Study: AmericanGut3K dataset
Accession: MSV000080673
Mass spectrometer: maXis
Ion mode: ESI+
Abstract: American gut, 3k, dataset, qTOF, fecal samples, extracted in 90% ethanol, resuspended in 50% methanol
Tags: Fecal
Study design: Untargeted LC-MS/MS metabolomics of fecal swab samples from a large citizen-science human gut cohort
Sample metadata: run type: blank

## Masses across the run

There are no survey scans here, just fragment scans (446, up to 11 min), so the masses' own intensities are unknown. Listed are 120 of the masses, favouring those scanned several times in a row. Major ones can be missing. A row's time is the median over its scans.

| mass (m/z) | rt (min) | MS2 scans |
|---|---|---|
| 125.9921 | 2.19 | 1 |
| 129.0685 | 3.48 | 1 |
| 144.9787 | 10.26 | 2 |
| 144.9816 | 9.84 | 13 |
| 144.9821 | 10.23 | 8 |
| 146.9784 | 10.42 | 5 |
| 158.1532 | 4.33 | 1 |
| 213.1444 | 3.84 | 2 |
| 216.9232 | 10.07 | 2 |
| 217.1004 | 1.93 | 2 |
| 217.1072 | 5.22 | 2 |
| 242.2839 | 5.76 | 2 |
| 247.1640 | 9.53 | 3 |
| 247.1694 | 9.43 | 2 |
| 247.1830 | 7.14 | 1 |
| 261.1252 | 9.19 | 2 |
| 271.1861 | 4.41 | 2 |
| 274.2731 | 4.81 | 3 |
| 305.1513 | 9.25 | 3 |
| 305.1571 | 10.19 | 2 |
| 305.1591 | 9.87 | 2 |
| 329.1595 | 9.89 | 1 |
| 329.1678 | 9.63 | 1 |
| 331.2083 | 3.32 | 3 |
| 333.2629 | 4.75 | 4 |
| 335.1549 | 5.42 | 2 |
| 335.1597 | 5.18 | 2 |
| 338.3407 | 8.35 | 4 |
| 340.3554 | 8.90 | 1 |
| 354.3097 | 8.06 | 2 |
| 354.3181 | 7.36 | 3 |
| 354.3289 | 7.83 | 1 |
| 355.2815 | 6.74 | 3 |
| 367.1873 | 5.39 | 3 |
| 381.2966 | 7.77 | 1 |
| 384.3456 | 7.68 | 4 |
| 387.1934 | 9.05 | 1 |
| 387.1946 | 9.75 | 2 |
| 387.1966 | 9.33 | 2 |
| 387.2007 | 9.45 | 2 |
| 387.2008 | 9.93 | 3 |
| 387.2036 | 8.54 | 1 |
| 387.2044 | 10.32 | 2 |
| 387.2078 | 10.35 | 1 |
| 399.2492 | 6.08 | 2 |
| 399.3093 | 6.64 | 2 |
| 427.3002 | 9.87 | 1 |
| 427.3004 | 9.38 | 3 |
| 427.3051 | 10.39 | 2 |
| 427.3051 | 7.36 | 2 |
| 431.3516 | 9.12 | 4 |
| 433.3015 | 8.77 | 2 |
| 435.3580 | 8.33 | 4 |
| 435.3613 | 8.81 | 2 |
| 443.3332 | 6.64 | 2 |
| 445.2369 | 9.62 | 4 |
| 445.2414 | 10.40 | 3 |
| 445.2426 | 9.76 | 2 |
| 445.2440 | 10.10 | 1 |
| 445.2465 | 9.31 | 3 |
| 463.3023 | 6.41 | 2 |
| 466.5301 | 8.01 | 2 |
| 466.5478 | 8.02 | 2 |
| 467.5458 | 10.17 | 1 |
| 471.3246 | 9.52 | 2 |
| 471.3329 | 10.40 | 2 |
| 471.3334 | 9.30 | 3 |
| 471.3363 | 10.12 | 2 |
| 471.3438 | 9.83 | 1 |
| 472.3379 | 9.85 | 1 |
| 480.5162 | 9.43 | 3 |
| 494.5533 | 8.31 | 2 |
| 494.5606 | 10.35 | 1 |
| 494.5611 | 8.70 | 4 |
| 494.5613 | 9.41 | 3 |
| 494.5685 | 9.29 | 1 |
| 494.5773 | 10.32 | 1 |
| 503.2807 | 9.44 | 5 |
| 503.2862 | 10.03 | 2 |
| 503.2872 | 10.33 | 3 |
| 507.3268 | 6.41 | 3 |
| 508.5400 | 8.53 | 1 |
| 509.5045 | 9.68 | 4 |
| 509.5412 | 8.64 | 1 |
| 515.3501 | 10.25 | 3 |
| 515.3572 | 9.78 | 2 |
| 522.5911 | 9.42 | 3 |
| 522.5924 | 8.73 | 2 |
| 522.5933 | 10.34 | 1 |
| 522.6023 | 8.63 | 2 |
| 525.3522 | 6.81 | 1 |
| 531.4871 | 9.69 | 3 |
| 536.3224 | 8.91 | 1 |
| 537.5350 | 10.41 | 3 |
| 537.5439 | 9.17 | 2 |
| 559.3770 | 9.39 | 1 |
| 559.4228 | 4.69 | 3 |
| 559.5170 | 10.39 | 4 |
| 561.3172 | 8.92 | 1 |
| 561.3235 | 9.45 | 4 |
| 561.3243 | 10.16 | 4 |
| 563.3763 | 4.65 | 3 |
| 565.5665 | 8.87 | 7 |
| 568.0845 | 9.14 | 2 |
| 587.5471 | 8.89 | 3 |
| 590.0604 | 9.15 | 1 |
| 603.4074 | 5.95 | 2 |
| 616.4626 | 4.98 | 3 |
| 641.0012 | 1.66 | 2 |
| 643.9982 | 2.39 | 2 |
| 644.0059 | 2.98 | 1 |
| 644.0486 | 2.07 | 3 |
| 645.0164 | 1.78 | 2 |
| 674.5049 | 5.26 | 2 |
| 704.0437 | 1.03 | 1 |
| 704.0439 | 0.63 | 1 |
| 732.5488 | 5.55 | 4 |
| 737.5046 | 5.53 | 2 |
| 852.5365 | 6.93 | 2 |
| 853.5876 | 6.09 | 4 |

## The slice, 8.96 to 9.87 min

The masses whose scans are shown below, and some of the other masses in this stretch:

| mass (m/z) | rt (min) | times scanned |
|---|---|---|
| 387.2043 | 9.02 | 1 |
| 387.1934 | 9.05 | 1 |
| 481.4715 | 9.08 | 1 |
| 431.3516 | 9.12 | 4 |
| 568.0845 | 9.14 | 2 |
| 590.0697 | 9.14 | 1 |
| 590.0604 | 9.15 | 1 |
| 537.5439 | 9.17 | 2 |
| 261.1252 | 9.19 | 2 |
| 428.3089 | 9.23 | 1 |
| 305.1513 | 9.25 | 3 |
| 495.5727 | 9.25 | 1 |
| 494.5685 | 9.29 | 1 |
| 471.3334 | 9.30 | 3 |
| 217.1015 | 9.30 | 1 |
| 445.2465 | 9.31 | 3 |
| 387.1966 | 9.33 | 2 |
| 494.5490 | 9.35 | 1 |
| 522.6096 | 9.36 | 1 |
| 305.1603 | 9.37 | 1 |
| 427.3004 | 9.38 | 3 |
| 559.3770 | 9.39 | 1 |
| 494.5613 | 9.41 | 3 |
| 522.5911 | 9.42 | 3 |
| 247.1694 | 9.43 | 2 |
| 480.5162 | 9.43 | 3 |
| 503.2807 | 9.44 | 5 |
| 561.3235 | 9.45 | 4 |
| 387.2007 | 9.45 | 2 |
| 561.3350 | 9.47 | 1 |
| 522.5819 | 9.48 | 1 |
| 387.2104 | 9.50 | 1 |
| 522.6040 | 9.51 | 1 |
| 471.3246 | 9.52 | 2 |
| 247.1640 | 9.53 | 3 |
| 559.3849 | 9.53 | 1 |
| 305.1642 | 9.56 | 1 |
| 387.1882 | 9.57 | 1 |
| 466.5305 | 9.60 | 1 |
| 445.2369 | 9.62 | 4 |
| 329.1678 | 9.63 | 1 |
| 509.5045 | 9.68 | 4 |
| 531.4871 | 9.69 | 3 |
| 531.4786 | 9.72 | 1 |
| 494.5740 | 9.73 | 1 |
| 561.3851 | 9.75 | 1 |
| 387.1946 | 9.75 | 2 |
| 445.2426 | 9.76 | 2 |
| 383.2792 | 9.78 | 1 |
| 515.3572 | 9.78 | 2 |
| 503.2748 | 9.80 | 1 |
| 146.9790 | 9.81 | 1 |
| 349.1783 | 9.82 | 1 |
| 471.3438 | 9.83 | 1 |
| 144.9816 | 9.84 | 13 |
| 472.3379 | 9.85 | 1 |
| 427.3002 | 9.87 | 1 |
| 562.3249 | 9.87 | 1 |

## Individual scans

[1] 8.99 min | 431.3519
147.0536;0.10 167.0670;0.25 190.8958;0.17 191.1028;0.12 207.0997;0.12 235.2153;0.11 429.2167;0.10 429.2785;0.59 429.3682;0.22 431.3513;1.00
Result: Tentative composition C28H47O3+. This scan alone may not settle the call. Some main peaks are unassigned, so the spectrum may be mixed.

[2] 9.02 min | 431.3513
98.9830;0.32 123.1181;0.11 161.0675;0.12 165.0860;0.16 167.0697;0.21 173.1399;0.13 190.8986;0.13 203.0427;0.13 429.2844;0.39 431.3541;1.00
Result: Tentative composition C28H47O3+. This scan alone may not settle the call.

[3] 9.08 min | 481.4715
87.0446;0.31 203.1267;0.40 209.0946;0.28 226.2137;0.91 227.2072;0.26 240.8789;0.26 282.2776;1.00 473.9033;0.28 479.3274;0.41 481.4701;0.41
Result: Composition C30H61N2O2+; not identified further. This scan alone may not settle the call.

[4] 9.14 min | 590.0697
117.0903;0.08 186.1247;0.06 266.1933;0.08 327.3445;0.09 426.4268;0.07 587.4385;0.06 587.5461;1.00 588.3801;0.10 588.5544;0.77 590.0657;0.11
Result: Reads as inorganic or metal-containing ion. (p = 0.80)

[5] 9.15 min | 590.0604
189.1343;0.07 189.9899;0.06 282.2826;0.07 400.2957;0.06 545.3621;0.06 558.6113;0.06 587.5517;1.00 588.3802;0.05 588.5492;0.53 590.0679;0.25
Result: Reads as inorganic or metal-containing ion. (p = 0.80)

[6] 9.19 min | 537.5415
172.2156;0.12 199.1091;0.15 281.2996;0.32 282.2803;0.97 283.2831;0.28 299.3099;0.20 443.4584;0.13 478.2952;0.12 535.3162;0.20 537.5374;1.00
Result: No confident match or formula.

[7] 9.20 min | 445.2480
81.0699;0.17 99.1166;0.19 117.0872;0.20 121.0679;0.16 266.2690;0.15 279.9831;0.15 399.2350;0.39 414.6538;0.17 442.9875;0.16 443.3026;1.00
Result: Low-mass fragments fit 99.1166 C7H15+, 81.0699 C6H9+.

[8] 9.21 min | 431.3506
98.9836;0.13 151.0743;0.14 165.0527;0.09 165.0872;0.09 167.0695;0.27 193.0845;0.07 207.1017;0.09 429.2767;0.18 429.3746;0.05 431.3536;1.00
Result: Tentative composition C28H47O3+.

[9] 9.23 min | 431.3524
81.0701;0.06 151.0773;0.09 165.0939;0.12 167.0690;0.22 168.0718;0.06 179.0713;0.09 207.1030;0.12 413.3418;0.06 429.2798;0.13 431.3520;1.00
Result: Composition C28H47O3+; not identified further.

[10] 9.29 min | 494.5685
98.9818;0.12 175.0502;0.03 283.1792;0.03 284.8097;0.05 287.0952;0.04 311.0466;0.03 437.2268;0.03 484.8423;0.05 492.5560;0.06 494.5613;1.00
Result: Tentative composition C34H72N+. This scan alone may not settle the call.

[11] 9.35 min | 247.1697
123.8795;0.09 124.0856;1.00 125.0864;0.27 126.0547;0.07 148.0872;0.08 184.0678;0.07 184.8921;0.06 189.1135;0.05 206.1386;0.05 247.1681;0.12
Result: Tentative composition C16H23O2+. This scan alone may not settle the call. Some main peaks are unassigned, so the spectrum may be mixed.

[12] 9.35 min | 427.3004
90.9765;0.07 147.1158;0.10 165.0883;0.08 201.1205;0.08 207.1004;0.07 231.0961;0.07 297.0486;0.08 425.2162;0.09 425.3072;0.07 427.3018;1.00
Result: Tentative composition C22H44NaO6+. This scan alone may not settle the call.

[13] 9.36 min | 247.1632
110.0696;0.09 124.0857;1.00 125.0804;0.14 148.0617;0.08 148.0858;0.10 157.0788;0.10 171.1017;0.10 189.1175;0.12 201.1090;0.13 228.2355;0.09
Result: Possibly a dimer of the ion at 124.0857.

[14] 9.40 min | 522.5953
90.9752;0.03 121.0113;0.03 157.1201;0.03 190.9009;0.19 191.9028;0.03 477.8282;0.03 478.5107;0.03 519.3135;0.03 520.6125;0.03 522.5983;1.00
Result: Tentative composition C36H76N+. This scan alone may not settle the call.

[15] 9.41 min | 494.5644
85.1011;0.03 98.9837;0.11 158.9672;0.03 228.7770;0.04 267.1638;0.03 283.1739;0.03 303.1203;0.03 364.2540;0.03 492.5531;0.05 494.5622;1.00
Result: Tentative composition C34H72N+. This scan alone may not settle the call.

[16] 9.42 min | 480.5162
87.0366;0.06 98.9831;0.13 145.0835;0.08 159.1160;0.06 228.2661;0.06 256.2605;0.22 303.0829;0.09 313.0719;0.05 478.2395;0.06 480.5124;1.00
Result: Tentative composition C32H66NO+. This scan alone may not settle the call.

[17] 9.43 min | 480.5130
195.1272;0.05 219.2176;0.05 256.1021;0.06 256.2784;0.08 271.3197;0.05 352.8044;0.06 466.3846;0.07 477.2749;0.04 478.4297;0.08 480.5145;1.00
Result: Tentative composition C32H66NO+. This scan alone may not settle the call.

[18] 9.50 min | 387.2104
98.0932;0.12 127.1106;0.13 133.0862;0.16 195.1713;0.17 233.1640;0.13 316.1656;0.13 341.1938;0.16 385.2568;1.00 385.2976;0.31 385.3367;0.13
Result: Tentative composition C22H31N2O2S+. This scan alone may not settle the call.

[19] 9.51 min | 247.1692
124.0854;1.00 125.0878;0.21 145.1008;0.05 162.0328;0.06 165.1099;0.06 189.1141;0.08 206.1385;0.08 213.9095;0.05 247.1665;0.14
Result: Tentative composition C16H23O2+. This scan alone may not settle the call. Some main peaks are unassigned, so the spectrum may be mixed.

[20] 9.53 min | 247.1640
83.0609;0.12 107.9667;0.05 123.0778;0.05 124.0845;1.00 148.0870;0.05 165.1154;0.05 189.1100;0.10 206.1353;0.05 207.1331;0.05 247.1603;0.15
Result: Tentative composition C11H23N2O4+. This scan alone may not settle the call.

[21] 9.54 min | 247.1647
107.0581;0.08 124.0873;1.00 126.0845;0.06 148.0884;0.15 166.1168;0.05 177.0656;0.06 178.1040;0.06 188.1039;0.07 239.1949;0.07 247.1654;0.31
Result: Tentative composition C12H19N6+. This scan alone may not settle the call. (p = 0.88).
Assigned peaks:
- 247.1654 C12H19N6+ (precursor)
- 124.0873 C6H10N3+

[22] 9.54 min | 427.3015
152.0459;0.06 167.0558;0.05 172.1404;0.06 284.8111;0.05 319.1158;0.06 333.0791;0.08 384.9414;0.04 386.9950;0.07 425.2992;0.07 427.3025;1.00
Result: Tentative composition C22H44NaO6+. This scan alone may not settle the call.

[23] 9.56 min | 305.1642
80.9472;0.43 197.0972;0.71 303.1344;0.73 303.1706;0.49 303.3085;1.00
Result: Tentative composition C20H21N2O+.

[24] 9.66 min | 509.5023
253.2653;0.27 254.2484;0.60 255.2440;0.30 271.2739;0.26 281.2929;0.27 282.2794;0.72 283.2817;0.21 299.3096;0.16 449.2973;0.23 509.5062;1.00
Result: Tentative composition C32H65N2O2+. This scan alone may not settle the call.

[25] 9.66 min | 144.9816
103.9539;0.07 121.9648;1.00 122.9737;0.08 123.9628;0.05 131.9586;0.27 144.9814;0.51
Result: Reads as inorganic or metal-containing ion. (p = 0.80)

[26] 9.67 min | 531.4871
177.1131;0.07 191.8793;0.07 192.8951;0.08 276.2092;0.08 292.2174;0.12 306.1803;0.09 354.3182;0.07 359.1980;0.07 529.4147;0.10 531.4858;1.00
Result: Tentative composition C32H64N2NaO2+. This ion alone may not settle the call.

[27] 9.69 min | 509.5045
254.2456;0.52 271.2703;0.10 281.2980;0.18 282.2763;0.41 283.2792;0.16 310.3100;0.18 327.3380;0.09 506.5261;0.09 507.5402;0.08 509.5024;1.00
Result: Composition C32H65N2O2+; not identified further. This scan alone may not settle the call.

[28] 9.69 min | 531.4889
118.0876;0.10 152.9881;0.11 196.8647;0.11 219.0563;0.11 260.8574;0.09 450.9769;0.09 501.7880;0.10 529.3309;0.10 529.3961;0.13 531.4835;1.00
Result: Tentative composition C32H64N2NaO2+. This ion alone may not settle the call.

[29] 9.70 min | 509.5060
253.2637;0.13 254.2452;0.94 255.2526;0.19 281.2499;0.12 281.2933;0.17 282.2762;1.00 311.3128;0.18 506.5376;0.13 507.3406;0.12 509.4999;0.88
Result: Tentative composition C32H65N2O2+. This scan alone may not settle the call. Some main peaks are unassigned, so the spectrum may be mixed.

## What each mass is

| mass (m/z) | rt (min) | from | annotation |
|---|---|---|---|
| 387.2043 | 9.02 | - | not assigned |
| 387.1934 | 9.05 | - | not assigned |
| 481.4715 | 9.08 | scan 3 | probably C30H61N2O2+ |
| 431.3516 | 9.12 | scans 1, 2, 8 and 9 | tentatively C28H47O3+ (the spectrum may be mixed) |
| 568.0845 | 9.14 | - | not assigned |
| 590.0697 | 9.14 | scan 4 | probably an inorganic or metal-containing ion |
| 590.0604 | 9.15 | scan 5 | probably an inorganic or metal-containing ion |
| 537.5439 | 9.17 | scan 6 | not assigned |
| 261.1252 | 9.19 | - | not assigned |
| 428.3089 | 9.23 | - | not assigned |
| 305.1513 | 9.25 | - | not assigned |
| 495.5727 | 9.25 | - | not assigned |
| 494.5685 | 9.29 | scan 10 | tentatively C34H72N+ |
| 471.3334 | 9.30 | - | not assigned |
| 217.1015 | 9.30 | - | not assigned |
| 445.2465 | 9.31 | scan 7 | not assigned |
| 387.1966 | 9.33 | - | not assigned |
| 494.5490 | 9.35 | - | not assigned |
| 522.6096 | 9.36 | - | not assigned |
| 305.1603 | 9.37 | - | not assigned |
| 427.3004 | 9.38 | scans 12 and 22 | tentatively C22H44NaO6+ |
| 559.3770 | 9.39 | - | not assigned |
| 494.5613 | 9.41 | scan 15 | tentatively C34H72N+ |
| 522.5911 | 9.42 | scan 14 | tentatively C36H76N+ |
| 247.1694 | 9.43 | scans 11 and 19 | tentatively C16H23O2+ (the spectrum may be mixed) |
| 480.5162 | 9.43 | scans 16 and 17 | tentatively C32H66NO+ |
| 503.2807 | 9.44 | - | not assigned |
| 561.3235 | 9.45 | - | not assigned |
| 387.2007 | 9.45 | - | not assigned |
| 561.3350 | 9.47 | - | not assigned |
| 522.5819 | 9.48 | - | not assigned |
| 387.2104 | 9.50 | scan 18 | tentatively C22H31N2O2S+ |
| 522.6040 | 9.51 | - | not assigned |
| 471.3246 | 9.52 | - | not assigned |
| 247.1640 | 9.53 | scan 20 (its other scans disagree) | tentatively C11H23N2O4+ |
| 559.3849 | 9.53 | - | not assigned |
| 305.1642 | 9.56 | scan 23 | tentatively C20H21N2O+ |
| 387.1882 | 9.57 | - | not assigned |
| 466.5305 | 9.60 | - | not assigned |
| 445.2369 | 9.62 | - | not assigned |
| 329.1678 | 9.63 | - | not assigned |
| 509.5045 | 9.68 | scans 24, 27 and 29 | tentatively C32H65N2O2+ |
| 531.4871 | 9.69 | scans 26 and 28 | tentatively C32H64N2NaO2+ |
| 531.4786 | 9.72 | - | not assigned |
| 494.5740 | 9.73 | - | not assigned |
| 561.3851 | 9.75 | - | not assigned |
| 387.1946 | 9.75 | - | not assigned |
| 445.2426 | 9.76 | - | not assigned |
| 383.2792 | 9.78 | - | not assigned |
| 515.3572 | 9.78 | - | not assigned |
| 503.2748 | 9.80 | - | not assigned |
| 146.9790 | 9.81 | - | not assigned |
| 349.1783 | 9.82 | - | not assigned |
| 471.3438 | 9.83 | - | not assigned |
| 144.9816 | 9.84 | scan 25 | probably an inorganic or metal-containing ion |
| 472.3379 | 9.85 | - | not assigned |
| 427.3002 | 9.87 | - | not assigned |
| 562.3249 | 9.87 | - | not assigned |